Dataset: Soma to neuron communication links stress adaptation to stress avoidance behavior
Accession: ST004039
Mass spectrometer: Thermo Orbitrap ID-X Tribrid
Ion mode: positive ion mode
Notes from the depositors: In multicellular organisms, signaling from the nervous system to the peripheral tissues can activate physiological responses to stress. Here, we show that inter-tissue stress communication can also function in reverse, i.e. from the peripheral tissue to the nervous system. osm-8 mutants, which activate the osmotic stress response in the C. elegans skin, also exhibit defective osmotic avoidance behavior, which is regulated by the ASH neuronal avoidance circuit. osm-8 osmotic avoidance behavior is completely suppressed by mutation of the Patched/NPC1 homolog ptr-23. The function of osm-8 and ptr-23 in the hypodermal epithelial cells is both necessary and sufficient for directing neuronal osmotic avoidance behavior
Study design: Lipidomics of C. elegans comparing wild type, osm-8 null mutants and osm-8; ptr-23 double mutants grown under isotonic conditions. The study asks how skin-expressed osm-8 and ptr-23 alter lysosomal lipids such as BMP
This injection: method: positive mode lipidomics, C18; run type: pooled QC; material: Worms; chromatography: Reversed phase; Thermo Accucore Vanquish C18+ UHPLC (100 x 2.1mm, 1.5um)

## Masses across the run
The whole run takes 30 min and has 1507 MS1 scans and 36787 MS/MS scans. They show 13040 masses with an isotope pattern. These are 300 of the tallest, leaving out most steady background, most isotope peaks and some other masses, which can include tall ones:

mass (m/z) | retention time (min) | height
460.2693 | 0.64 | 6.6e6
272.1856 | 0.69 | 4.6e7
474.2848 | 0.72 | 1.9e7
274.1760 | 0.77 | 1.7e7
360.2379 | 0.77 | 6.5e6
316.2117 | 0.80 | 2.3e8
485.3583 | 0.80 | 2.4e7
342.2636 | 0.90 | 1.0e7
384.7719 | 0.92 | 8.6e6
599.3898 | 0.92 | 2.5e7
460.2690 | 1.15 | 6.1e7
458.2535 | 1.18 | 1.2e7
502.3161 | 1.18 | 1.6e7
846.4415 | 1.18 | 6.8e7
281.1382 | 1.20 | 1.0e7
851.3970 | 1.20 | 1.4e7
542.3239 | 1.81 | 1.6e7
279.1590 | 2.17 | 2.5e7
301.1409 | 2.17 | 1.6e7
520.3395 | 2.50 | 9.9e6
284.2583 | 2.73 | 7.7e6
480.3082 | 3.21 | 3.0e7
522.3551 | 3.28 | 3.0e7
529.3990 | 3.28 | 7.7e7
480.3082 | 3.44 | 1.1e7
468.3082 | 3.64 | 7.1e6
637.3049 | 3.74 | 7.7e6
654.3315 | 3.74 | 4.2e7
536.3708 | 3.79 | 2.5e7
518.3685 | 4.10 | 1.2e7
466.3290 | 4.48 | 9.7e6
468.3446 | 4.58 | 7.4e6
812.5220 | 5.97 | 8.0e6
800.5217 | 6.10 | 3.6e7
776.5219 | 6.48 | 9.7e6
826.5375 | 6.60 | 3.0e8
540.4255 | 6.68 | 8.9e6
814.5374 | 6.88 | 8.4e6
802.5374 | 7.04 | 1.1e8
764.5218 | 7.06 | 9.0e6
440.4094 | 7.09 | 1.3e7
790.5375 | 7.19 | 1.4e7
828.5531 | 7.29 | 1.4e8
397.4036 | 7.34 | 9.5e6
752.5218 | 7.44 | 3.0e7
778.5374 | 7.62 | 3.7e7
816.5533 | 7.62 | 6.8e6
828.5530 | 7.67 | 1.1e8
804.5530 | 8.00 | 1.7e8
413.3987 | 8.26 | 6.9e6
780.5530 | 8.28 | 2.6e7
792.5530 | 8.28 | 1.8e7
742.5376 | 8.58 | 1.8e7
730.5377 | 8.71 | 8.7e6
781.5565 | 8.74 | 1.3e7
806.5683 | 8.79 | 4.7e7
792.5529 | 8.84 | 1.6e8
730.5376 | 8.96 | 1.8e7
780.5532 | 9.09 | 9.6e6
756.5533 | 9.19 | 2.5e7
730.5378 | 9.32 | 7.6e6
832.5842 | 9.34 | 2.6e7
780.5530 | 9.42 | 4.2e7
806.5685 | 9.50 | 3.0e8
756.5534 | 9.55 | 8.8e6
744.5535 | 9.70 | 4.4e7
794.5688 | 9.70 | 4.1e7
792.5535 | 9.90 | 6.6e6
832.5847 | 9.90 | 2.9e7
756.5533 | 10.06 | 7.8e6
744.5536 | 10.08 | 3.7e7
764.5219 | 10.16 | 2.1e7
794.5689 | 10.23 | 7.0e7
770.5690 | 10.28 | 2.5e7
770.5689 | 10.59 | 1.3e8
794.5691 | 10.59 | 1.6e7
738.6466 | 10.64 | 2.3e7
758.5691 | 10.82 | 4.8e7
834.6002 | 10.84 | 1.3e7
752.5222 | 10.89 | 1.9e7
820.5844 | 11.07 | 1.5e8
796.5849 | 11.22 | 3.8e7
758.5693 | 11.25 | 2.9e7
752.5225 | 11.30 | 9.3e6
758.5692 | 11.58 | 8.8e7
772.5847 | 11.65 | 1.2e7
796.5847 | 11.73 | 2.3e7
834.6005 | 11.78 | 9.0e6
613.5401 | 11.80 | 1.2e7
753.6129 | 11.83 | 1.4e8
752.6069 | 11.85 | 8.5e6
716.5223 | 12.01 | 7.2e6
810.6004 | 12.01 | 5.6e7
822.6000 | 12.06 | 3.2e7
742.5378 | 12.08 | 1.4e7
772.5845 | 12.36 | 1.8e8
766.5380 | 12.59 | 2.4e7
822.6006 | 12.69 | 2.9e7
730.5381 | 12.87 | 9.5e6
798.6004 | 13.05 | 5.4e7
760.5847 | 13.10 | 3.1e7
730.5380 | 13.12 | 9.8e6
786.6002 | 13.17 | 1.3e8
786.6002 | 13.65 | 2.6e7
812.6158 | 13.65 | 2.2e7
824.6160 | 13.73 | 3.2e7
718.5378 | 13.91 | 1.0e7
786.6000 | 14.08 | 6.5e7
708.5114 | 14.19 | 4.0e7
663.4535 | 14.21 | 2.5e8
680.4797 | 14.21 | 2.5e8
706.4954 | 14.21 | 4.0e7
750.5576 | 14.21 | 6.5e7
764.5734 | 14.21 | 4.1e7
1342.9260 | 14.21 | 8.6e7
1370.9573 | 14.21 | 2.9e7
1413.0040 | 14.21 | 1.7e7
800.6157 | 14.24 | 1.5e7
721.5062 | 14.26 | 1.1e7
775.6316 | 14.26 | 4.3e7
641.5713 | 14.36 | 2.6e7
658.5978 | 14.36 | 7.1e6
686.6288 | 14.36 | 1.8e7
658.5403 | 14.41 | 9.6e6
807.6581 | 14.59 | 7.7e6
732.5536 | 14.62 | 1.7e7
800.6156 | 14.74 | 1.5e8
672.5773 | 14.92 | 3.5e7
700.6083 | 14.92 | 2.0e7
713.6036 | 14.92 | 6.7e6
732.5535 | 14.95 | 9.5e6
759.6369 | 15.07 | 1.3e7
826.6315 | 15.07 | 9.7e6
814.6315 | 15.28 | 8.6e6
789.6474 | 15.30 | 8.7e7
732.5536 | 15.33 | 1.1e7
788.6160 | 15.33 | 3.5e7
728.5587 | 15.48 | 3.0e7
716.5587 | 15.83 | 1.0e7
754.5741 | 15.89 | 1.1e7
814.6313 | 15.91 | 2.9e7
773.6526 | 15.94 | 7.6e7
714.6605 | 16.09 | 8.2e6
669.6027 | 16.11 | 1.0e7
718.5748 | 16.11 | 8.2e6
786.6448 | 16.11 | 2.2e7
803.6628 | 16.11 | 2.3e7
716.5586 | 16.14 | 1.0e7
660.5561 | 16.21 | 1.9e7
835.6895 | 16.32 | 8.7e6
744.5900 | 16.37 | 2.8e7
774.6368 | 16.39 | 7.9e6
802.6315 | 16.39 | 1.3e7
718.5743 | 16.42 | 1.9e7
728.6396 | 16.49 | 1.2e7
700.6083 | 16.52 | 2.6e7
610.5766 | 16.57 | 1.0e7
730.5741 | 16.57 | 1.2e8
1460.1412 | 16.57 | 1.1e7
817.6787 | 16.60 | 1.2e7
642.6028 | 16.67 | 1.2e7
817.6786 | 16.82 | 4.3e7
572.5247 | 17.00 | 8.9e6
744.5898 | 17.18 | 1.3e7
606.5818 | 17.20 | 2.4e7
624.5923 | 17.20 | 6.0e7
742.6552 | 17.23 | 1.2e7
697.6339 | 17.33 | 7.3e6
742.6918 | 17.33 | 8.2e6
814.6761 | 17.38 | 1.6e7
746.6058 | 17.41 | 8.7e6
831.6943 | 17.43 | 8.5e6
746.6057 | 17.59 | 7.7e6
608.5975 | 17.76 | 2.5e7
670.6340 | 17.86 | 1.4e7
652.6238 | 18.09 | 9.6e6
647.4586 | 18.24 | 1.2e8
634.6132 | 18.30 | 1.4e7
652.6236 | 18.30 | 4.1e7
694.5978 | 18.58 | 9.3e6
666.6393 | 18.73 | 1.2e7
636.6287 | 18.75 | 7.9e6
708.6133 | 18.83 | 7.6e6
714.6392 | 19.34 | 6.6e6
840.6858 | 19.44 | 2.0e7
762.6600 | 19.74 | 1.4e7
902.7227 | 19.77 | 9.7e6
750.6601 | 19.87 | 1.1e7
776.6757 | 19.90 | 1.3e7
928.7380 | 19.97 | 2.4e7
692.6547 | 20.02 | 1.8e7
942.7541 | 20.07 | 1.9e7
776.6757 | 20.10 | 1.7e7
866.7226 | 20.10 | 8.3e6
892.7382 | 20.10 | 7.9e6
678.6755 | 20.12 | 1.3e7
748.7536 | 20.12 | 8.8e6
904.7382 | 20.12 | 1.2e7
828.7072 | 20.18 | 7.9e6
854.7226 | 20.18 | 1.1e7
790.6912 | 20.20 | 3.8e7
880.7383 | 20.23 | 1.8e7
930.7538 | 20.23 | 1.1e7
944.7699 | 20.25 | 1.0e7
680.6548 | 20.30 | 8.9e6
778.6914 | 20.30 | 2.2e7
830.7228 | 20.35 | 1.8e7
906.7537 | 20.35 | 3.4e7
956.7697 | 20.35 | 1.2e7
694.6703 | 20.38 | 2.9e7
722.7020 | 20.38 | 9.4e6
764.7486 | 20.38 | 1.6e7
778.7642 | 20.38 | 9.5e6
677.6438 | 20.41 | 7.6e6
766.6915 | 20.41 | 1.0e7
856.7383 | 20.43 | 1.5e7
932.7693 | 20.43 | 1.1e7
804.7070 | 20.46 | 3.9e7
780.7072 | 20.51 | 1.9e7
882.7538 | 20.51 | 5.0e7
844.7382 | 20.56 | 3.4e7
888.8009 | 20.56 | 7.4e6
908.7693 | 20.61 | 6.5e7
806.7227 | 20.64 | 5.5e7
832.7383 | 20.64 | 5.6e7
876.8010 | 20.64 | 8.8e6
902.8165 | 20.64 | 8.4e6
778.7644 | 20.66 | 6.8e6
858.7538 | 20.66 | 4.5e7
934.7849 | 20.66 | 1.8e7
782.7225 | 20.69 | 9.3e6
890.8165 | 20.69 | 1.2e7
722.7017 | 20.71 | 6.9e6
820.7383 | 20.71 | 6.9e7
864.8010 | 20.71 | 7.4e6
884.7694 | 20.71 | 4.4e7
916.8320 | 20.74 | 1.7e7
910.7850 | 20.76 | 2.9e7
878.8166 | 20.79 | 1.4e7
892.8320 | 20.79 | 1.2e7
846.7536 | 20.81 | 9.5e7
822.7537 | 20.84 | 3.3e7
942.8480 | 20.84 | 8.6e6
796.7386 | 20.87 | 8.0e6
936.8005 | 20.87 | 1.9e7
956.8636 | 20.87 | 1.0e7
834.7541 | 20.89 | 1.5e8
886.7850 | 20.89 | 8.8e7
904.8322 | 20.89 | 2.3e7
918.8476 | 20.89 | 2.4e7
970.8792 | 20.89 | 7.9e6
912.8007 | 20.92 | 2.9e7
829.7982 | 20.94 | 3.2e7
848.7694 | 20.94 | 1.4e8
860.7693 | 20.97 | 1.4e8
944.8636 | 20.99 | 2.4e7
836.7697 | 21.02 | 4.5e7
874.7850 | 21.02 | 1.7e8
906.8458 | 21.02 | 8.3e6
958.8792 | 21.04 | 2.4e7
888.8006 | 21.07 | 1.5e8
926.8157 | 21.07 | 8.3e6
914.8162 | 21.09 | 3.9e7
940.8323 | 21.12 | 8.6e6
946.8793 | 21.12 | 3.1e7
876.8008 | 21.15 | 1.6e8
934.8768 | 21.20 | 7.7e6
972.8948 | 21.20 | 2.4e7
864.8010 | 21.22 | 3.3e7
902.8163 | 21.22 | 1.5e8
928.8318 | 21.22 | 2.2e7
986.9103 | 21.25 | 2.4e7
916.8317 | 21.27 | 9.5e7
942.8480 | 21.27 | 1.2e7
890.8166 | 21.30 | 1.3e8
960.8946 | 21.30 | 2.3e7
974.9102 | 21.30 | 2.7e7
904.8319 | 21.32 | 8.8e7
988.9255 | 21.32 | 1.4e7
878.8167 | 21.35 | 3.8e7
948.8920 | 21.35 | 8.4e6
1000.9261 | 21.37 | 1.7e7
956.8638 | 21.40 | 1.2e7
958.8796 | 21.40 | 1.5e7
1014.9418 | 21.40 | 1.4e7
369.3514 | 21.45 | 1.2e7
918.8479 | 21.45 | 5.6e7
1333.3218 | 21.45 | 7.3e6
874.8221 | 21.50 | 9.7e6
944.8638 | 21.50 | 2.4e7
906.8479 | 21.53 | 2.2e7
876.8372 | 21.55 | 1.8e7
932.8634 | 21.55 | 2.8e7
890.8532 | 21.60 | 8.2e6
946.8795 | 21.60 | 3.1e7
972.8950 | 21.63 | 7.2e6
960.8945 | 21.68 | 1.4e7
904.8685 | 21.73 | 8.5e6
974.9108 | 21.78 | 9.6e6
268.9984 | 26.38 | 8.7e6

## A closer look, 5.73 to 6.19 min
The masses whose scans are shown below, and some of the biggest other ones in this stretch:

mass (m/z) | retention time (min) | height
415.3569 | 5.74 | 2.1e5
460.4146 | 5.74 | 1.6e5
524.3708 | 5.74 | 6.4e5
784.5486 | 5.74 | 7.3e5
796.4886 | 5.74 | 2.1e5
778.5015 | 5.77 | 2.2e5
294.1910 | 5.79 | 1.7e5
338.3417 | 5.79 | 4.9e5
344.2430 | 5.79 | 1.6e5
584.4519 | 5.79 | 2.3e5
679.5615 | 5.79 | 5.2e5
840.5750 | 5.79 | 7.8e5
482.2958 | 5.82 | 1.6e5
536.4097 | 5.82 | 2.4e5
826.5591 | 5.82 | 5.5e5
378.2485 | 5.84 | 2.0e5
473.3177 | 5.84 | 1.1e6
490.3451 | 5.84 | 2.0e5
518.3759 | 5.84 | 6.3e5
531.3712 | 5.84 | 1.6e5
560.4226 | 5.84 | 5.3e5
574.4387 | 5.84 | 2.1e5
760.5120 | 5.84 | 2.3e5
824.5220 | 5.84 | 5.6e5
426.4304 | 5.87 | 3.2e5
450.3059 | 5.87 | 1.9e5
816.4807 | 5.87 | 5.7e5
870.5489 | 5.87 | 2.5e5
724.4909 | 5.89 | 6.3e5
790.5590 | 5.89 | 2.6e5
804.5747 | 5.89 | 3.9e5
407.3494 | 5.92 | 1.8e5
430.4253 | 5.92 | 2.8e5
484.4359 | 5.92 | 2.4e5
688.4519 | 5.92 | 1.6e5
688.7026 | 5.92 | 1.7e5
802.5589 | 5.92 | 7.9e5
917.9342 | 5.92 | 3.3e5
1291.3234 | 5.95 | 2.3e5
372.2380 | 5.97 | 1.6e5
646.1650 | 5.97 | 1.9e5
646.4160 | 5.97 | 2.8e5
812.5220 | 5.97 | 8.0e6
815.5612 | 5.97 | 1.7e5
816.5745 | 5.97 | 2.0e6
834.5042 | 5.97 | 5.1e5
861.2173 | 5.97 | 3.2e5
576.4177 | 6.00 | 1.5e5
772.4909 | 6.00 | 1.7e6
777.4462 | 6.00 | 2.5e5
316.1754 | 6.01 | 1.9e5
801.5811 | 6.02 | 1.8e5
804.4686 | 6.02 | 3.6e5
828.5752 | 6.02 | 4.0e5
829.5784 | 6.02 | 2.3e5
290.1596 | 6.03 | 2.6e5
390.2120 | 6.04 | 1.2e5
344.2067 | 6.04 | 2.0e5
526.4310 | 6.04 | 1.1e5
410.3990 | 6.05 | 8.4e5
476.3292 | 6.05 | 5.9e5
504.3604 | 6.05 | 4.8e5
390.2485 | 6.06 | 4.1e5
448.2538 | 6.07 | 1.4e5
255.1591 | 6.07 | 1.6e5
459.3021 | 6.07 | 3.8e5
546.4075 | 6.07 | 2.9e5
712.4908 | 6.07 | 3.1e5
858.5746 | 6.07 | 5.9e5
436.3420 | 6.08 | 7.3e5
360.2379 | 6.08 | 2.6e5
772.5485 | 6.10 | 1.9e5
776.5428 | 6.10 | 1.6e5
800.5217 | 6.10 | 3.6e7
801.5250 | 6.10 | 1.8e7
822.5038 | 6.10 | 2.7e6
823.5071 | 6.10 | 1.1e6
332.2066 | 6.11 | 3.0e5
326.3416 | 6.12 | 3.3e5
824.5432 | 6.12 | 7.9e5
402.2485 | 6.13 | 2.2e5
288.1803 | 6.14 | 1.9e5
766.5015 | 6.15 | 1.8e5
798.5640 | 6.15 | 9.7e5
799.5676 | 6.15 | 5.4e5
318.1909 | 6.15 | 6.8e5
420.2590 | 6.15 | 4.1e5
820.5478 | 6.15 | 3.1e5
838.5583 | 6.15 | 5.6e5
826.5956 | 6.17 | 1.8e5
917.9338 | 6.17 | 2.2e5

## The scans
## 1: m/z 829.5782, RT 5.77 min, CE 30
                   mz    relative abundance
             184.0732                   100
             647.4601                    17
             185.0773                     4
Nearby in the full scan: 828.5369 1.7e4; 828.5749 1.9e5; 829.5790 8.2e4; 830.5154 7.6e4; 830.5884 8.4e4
Ion formula probably C45H83NO10P+. The selected precursor is its M+1 isotope peak. Confidence 0.70.

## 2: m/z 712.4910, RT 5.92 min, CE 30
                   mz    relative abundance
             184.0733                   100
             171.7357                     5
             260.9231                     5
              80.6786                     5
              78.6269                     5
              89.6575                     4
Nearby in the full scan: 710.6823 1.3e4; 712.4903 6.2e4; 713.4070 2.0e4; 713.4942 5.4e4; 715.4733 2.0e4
Ion formula probably C39H71NO8P+.
Peak assignments: 184.0733 = C5H15NO4P+

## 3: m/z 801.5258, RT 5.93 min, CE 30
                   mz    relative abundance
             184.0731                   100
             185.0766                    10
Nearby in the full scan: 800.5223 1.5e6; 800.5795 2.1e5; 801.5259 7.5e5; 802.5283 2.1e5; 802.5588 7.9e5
Probably PC 38:9, C46H74NO8P, as [M+H]+. The selected precursor is its M+1 isotope peak. Confidence 0.89.

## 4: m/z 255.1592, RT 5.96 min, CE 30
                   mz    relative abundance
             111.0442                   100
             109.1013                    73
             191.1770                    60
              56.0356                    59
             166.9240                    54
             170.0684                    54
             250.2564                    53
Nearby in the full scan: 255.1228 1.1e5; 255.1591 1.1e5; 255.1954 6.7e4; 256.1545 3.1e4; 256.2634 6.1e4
Composition C14H23O4+; not identified further. This scan alone may not settle the call. Some main peaks are unassigned, so the spectrum may be mixed. The spectrum may be mixed.

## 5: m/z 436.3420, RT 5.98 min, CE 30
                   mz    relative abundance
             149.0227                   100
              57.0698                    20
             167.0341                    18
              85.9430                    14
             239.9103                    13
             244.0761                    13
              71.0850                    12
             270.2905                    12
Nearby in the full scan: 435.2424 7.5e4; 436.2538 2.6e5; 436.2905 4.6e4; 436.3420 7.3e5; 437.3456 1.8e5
Ion C26H46NO4+, likely [M+NH4]+ of C26H42O4; structure open. Confidence 0.89.
Possible structures for C26H42O4 [M+NH4]+ (probability): 0.11 Dinonyl phthalate, CCCCCCCCCOC(=O)c1ccccc1C(=O)OCCCCCCCCC | 0.05 Octyl decyl phthalate, CCCCCCCCCCOC(=O)c1ccccc1C(=O)OCCCCCCCC | 0.04 1-O-heptyl 2-O-undecyl benzene-1,2-dicarboxylate, CCCCCCCCCCCOC(=O)c1ccccc1C(=O)OCCCCCCC | 0.03 bis(2-ethylheptyl) benzene-1,2-dicarboxylate, CCCCCC(CC)COC(=O)c1ccccc1C(=O)OCC(CC)CCCCC | 0.77 something else
Peak assignments: 167.0341 = C8H7O4+ | 149.0227 = C8H5O3+ | 71.0850 = C5H11+ | 57.0698 = C4H9+

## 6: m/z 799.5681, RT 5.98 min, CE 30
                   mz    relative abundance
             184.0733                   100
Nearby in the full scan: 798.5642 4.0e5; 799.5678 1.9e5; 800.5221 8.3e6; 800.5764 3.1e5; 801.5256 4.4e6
Tentatively the lipid PC 36:4;O (C44H80NO9P, [M+H]+). The selected precursor is its M+1 isotope peak. Confidence 0.68.

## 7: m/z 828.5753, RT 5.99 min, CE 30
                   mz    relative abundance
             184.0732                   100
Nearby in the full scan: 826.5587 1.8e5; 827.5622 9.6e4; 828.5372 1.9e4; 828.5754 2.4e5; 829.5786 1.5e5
Ion formula probably C45H83NO10P+. Confidence 0.53.
Peak assignments: 184.0732 = C5H15NO4P+

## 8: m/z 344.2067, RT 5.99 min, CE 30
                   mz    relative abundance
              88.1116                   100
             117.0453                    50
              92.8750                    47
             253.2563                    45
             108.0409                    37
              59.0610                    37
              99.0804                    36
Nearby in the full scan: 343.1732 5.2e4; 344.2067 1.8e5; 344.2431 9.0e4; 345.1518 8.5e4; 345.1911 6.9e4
Ion formula probably C17H30NO6+. Another ion of the same compound would help confirm this. Some main peaks are unassigned, so the spectrum may be mixed.

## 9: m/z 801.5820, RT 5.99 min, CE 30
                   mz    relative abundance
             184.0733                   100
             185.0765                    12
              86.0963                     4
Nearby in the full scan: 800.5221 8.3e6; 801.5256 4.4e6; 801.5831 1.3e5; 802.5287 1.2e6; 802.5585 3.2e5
Ion formula probably C44H83NO9P+. The selected precursor is its M+1 isotope peak. Confidence 0.87. The spectrum may be mixed.

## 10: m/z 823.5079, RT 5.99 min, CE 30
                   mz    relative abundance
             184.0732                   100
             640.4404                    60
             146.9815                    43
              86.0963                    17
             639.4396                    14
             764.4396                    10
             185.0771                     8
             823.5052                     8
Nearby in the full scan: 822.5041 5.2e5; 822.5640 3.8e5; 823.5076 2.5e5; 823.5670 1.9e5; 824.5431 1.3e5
Composition C46H74NNaO8P+; not identified further. Confidence 0.96. Class: Glycerophospholipids. The selected precursor is its M+1 isotope peak.

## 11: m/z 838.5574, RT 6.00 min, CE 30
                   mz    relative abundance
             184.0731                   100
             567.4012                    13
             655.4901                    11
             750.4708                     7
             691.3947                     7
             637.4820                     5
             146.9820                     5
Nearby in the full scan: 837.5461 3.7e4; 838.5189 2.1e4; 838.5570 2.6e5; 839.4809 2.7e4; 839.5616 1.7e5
Tentatively CCCCCCCCC=CCC=CC=CC(O)CCCC(=O)OCC(COP(=O)([O-])OCC[N+](C)(C)C)OC(=O)CCCCCCCCc1oc(CCC)c(C)c1C or a related isomer (C46H80NO10P, [M+H]+). Confidence 0.51. Class: Glycerophospholipids.
Peak assignments: 750.4708 = C41H69NO9P+ (C5H12O lost) | 637.4820 = C41H65O5+ | 567.4012 = C29H60O8P+ | 184.0731 = C5H15NO4P+

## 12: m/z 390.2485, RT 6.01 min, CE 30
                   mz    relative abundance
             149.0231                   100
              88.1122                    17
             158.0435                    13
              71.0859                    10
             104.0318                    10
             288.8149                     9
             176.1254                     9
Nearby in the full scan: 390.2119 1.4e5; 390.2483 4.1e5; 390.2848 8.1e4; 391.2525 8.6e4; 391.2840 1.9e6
Ion formula probably C19H36NO7+. Another ion of the same compound would help confirm this. Confidence 0.64.
Peak assignments: 158.0435 = C6H8NO4+ | 149.0231 = C8H5O3+ | 88.1122 = C5H14N+ | 71.0859 = C5H11+

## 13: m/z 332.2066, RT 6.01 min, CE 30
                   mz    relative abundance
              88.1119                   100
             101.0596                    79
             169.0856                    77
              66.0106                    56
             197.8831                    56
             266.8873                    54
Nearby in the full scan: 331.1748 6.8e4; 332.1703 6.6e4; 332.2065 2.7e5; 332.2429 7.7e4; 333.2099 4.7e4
Ion formula probably C16H30NO6+. This scan alone may not settle the call. Confidence 0.83.
Peak assignments: 169.0856 = C9H13O3+ | 101.0596 = C5H9O2+ | 88.1119 = C5H14N+ | 66.0106 = C4H2O+•

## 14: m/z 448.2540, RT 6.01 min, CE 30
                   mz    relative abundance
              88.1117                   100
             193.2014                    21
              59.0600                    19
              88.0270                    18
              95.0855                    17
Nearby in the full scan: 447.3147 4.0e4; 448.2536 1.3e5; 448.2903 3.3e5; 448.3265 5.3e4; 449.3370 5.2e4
Ion formula probably C21H38NO9+. This scan alone may not settle the call. Confidence 0.83. The spectrum may be mixed.
Peak assignments: 95.0855 = C7H11+ | 88.1117 = C5H14N+

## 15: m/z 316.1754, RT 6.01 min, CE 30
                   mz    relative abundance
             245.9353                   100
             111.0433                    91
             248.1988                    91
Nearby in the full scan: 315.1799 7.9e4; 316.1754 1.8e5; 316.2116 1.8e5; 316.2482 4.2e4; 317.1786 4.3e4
Ion formula probably C15H26NO6+. This scan alone may not settle the call. Some main peaks are unassigned, so the spectrum may be mixed. The spectrum may be mixed.

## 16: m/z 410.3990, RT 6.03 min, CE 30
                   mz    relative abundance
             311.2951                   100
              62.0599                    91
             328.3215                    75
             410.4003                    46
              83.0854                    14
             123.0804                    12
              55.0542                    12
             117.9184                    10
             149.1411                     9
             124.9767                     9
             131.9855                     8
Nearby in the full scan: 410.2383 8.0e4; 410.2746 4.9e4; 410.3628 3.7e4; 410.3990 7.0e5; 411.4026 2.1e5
NAE 24:1, C26H51NO2, [M+H]+; N-acylethanolamine by its class-specific fragments.
Peak assignments: 410.4003 = precursor | 123.0804 = C8H11O+ | 83.0854 = C6H11+ | 62.0599 = C2H8NO+ | 55.0542 = C4H7+

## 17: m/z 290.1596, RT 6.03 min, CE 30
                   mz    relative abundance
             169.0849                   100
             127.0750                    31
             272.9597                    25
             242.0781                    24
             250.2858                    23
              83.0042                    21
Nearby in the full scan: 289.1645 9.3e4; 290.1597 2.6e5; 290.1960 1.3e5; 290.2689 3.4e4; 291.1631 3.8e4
Ion formula probably C13H24NO6+. Confidence 0.59.
Possible structures for C13H23NO6 [M+H]+ (probability): 0.10 diethyl 2-[(2S)-4-methyl-1-nitropentan-2-yl]propanedioate, CCOC(=O)C(C(=O)OCC)C(CC(C)C)C[N+](=O)[O-] | 0.90 something else
Peak assignments: 169.0849 = C9H13O3+ | 127.0750 = C7H11O2+

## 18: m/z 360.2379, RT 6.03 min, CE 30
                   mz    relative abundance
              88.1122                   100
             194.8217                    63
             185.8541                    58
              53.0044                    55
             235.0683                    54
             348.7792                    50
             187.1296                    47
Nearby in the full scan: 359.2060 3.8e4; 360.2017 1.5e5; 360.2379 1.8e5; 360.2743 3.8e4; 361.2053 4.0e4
Ion formula probably C18H34NO6+. This scan alone may not settle the call. Some main peaks are unassigned, so the spectrum may be mixed. The spectrum may be mixed.

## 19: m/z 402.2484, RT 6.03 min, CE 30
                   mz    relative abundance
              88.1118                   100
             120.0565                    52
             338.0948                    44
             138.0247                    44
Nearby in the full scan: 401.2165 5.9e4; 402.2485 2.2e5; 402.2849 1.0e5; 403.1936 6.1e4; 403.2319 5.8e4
Ion formula probably C20H36NO7+. Another ion of the same compound would help confirm this. Confidence 0.72. The spectrum may be mixed.
Peak assignments: 120.0565 = C8H8O+• | 88.1118 = C5H14N+

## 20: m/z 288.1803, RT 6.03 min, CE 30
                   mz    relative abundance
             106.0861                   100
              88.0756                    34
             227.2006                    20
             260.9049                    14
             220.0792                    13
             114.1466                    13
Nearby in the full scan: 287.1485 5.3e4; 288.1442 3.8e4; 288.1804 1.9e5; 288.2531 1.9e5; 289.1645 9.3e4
Composition C14H26NO5+; not identified further. This scan alone may not settle the call. Confidence 0.96. The spectrum may be mixed.
Peak assignments: 106.0861 = C4H12NO2+ | 88.0756 = C4H10NO+

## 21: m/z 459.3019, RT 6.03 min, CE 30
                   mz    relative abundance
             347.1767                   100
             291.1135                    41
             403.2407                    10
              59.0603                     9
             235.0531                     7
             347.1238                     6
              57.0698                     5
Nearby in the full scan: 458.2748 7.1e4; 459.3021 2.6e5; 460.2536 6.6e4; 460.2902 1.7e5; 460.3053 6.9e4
Ion formula probably C28H44O3P+. Confidence 0.78.
Possible structures for C28H43O3P [M+H]+ (probability): 0.45 bis(2,4-ditert-butylphenyl) hydrogen phosphite, CC(C)(C)c1ccc(OP(O)Oc2ccc(C(C)(C)C)cc2C(C)(C)C)c(C(C)(C)C)c1 | 0.55 something else
Peak assignments: 347.1767 = C20H28O3P+ | 291.1135 = C16H20O3P+ | 57.0698 = C4H9+

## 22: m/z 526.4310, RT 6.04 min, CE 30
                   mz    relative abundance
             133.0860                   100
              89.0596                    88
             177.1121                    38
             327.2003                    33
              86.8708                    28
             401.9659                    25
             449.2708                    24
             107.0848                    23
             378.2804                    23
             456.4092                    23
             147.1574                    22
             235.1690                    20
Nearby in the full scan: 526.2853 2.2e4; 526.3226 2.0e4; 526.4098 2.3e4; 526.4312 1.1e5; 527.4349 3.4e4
Ion C27H60NO8+, likely [M+NH4]+ of C27H56O8; structure open. Confidence 0.91.
Possible structures for C27H56O8 [M+NH4]+ (probability): 0.19 CCCCCCCCCCCCCOCCOCCOCCOCCOCCOCCOCCO | 0.10 CCCCCCCCCCCC(C)OCCOCCOCCOCCOCCOCCOCCO (in silico) | 0.71 something else
Peak assignments: 327.2003 = C14H31O8+ | 235.1690 = C15H23O2+ | 107.0848 = C8H11+

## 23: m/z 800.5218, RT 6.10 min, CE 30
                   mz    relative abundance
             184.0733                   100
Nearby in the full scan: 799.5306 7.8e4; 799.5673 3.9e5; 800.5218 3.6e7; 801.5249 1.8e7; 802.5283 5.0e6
Ion C46H75NO8P+, likely [M+H]+ of C46H74NO8P; structure open. Confidence 0.96. Class: Glycerophospholipids.
Peak assignments: 184.0733 = C5H15NO4P+

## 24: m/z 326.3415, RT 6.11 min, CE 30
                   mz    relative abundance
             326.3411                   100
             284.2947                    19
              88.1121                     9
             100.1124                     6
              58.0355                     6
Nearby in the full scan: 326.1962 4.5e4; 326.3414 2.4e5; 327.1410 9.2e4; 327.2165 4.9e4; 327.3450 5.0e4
Composition C21H44NO+; not identified further. Confidence 0.96.
Peak assignments: 326.3411 = precursor | 284.2947 = C18H38NO+ (C3H6 lost) | 100.1124 = C6H14N+ | 88.1121 = C5H14N+

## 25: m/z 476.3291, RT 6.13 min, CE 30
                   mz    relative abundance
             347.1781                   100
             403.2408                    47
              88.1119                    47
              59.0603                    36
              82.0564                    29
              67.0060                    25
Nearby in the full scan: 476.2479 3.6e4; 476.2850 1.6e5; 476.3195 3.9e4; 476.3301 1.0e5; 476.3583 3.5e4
Ion formula probably C28H47NO3P+. This scan alone may not settle the call. The spectrum may be mixed.

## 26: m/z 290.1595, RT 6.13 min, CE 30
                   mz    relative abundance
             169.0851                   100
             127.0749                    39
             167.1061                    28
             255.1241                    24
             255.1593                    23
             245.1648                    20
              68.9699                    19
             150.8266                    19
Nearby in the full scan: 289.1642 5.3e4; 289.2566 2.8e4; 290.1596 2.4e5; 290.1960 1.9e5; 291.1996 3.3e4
Ion C13H24NO6+, likely [M+NH4]+ of C13H20O6; structure open. This scan alone may not settle the call. Confidence 0.79.
Peak assignments: 169.0851 = C9H13O3+ | 167.1061 = C10H15O2+ | 127.0749 = C7H11O2+

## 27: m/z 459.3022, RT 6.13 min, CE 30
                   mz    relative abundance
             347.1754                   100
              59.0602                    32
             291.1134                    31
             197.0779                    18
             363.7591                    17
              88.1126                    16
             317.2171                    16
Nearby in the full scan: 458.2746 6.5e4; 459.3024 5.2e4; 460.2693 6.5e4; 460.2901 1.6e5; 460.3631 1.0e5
Ion formula probably C28H44O3P+. This scan alone may not settle the call. Confidence 0.73. The spectrum may be mixed.
Peak assignments: 347.1754 = C20H28O3P+ | 291.1134 = C16H20O3P+

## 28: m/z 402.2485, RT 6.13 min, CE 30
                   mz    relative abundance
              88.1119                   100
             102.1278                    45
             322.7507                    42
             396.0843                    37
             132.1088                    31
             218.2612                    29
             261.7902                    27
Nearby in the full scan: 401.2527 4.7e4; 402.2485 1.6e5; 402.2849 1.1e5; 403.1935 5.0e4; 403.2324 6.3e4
Ion formula probably C20H36NO7+. Another ion of the same compound would help confirm this. Some main peaks are unassigned, so the spectrum may be mixed. The spectrum may be mixed.

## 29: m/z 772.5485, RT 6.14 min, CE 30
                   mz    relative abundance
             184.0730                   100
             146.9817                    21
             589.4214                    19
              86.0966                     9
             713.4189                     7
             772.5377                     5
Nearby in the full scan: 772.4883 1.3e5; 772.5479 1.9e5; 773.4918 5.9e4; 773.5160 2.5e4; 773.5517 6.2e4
Probably PC 34:3;O, C42H78NO9P, as [M+H]+. Confidence 0.82.
Peak assignments: 589.4214 = C32H62O7P+ | 184.0730 = C5H15NO4P+ | 86.0966 = C5H12N+

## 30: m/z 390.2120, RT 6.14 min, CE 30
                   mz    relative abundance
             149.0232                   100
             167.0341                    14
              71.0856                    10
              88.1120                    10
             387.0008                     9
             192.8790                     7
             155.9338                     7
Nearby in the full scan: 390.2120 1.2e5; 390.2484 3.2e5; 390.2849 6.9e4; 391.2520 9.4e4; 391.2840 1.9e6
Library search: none. No formula scored well. Low-mass fragments fit 88.1120 C5H14N+, 71.0856 C5H11+. The spectrum may be mixed.

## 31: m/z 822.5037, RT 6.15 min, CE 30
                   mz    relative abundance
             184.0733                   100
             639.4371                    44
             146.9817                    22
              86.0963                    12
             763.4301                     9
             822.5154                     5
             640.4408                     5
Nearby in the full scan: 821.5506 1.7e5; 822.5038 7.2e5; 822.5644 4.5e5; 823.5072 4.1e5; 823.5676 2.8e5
Appears at about the same time as scan 23, and the two masses fit one molecule, C46H74NO8P, as [M+H]+ there and [M+Na]+ here. So this ion is probably C46H74NNaO8P+.
Peak assignments: 763.4301 = C43H65NaO8P+ (C3H9N lost) | 146.9817 = C2H5NaO4P+ | 86.0963 = C5H12N+

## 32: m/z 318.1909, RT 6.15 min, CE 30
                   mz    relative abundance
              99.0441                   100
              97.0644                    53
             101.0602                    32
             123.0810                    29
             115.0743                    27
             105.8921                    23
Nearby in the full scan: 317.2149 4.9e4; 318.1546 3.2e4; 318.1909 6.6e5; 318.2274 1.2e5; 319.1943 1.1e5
Ion C15H28NO6+, likely [M+NH4]+ of C15H24O6; structure open. Confidence 0.86.
Peak assignments: 123.0810 = C8H11O+ | 115.0743 = C6H11O2+ | 101.0602 = C5H9O2+ | 99.0441 = C5H7O2+ | 97.0644 = C6H9O+

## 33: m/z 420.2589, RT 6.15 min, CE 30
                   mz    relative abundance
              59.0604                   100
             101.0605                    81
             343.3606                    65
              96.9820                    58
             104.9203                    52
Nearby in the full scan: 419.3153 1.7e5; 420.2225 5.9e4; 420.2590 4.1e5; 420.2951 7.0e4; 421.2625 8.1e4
Ion formula probably C20H38NO8+. This scan alone may not settle the call. Some main peaks are unassigned, so the spectrum may be mixed.

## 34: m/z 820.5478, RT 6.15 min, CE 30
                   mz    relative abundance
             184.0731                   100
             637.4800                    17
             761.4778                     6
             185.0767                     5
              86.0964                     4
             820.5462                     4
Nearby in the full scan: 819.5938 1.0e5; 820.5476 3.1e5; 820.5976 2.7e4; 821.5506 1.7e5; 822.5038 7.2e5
Probably PC 38:7;O, C46H78NO9P, as [M+H]+. Confidence 0.87.
Peak assignments: 820.5462 = precursor | 184.0731 = C5H15NO4P+ | 86.0964 = C5H12N+

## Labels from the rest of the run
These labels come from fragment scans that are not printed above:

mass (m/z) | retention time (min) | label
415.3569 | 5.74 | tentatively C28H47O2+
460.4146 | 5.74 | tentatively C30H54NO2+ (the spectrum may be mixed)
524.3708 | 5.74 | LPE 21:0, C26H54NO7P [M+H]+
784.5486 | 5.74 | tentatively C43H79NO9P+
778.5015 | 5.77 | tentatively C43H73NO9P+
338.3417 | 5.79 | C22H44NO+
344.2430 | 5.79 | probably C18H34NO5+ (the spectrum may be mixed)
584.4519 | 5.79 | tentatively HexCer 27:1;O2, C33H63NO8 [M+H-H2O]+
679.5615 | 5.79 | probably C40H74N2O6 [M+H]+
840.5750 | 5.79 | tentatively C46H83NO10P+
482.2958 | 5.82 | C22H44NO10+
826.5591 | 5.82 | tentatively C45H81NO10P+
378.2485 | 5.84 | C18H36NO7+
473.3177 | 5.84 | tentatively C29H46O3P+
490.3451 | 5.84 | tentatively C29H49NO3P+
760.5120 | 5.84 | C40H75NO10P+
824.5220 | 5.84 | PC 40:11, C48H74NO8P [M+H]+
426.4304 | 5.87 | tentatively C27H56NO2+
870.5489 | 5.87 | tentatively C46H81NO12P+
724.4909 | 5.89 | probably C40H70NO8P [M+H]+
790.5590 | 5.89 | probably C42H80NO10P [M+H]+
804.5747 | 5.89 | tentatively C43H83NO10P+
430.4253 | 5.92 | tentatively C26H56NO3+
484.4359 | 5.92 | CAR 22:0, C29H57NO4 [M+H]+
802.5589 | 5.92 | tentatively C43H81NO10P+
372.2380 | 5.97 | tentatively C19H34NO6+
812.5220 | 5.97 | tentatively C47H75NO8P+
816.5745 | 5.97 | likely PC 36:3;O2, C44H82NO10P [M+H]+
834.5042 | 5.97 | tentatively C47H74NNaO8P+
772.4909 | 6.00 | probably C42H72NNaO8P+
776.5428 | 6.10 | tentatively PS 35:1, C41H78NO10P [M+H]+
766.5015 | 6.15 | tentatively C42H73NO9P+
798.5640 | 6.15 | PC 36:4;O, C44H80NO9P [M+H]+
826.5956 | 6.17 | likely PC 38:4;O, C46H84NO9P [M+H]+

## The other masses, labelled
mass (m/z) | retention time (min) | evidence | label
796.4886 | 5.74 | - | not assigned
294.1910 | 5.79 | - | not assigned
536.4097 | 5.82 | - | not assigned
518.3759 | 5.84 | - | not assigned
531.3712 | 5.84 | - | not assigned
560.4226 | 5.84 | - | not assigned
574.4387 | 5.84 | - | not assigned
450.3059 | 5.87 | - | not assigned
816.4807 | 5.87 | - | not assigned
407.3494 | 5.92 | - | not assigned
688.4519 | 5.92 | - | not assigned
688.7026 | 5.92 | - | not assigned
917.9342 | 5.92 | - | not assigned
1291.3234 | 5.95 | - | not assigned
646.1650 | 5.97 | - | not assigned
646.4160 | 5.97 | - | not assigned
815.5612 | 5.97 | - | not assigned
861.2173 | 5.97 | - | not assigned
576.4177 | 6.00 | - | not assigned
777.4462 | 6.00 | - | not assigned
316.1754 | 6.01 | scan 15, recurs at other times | tentatively C15H26NO6+ (the spectrum may be mixed) (perhaps background, or a peak's tail)
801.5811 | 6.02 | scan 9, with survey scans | probably an isotope peak of 800.5757
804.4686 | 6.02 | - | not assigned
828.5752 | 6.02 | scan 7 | tentatively C45H83NO10P+
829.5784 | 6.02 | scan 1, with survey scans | probably an isotope peak of 828.5752
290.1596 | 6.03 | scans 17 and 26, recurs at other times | probably C13H20O6 [M+NH4]+ (perhaps background, or a peak's tail)
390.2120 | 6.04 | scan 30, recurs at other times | not assigned (perhaps background, or a peak's tail)
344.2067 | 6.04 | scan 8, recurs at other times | tentatively C17H30NO6+ (the spectrum may be mixed) (perhaps background, or a peak's tail)
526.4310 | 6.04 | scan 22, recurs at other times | probably C27H56O8 [M+NH4]+ (perhaps background, or a peak's tail)
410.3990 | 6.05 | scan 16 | NAE 24:1, C26H51NO2 [M+H]+
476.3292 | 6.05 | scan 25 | tentatively C28H47NO3P+ (the spectrum may be mixed)
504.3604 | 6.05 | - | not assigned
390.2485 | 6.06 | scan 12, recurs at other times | tentatively C19H36NO7+ (perhaps background, or a peak's tail)
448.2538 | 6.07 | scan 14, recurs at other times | tentatively C21H38NO9+ (the spectrum may be mixed) (perhaps background, or a peak's tail)
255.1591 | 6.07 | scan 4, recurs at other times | probably C14H23O4+ (the spectrum may be mixed) (perhaps background, or a peak's tail)
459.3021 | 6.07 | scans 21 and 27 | tentatively C28H44O3P+
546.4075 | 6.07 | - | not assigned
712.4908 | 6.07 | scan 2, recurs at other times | tentatively C39H71NO8P+ (perhaps background, or a peak's tail)
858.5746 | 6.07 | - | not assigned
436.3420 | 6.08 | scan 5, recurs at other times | probably C26H42O4 [M+NH4]+ (perhaps background, or a peak's tail)
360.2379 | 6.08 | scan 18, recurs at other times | tentatively C18H34NO6+ (the spectrum may be mixed) (perhaps background, or a peak's tail)
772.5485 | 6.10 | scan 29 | likely PC 34:3;O, C42H78NO9P [M+H]+
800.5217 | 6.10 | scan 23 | probably C46H74NO8P [M+H]+
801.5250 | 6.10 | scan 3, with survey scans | probably an isotope peak of 800.5217
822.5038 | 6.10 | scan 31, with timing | probably [M+Na]+ of the molecule that gives 800.5217 (C46H74NO8P)
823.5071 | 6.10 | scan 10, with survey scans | probably an isotope peak of 822.5038
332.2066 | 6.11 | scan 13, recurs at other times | tentatively C16H30NO6+ (perhaps background, or a peak's tail)
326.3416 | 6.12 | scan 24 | C21H44NO+
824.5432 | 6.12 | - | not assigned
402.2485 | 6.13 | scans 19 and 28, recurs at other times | tentatively C20H36NO7+ (the spectrum may be mixed) (perhaps background, or a peak's tail)
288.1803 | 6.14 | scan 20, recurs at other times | probably C14H26NO5+ (the spectrum may be mixed) (perhaps background, or a peak's tail)
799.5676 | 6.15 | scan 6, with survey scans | probably an isotope peak of 798.5640
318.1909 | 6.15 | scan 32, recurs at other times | probably C15H24O6 [M+NH4]+ (perhaps background, or a peak's tail)
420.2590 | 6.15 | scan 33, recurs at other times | tentatively C20H38NO8+ (the spectrum may be mixed) (perhaps background, or a peak's tail)
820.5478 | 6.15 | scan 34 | likely PC 38:7;O, C46H78NO9P [M+H]+
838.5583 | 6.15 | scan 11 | tentatively CCCCCCCCC=CCC=CC=CC(O)CCCC(=O)OCC(COP(=O)([O-])OCC[N+](C)(C)C)OC(=O)CCCCCCCCc1oc(CCC)c(C)c1C or an isomer, C46H80NO10P [M+H]+
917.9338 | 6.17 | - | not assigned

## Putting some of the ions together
- At 6.10 min, 2 masses probably come from one molecule, C46H74NO8P: 800.5217 [M+H]+ and 822.5038 [M+Na]+.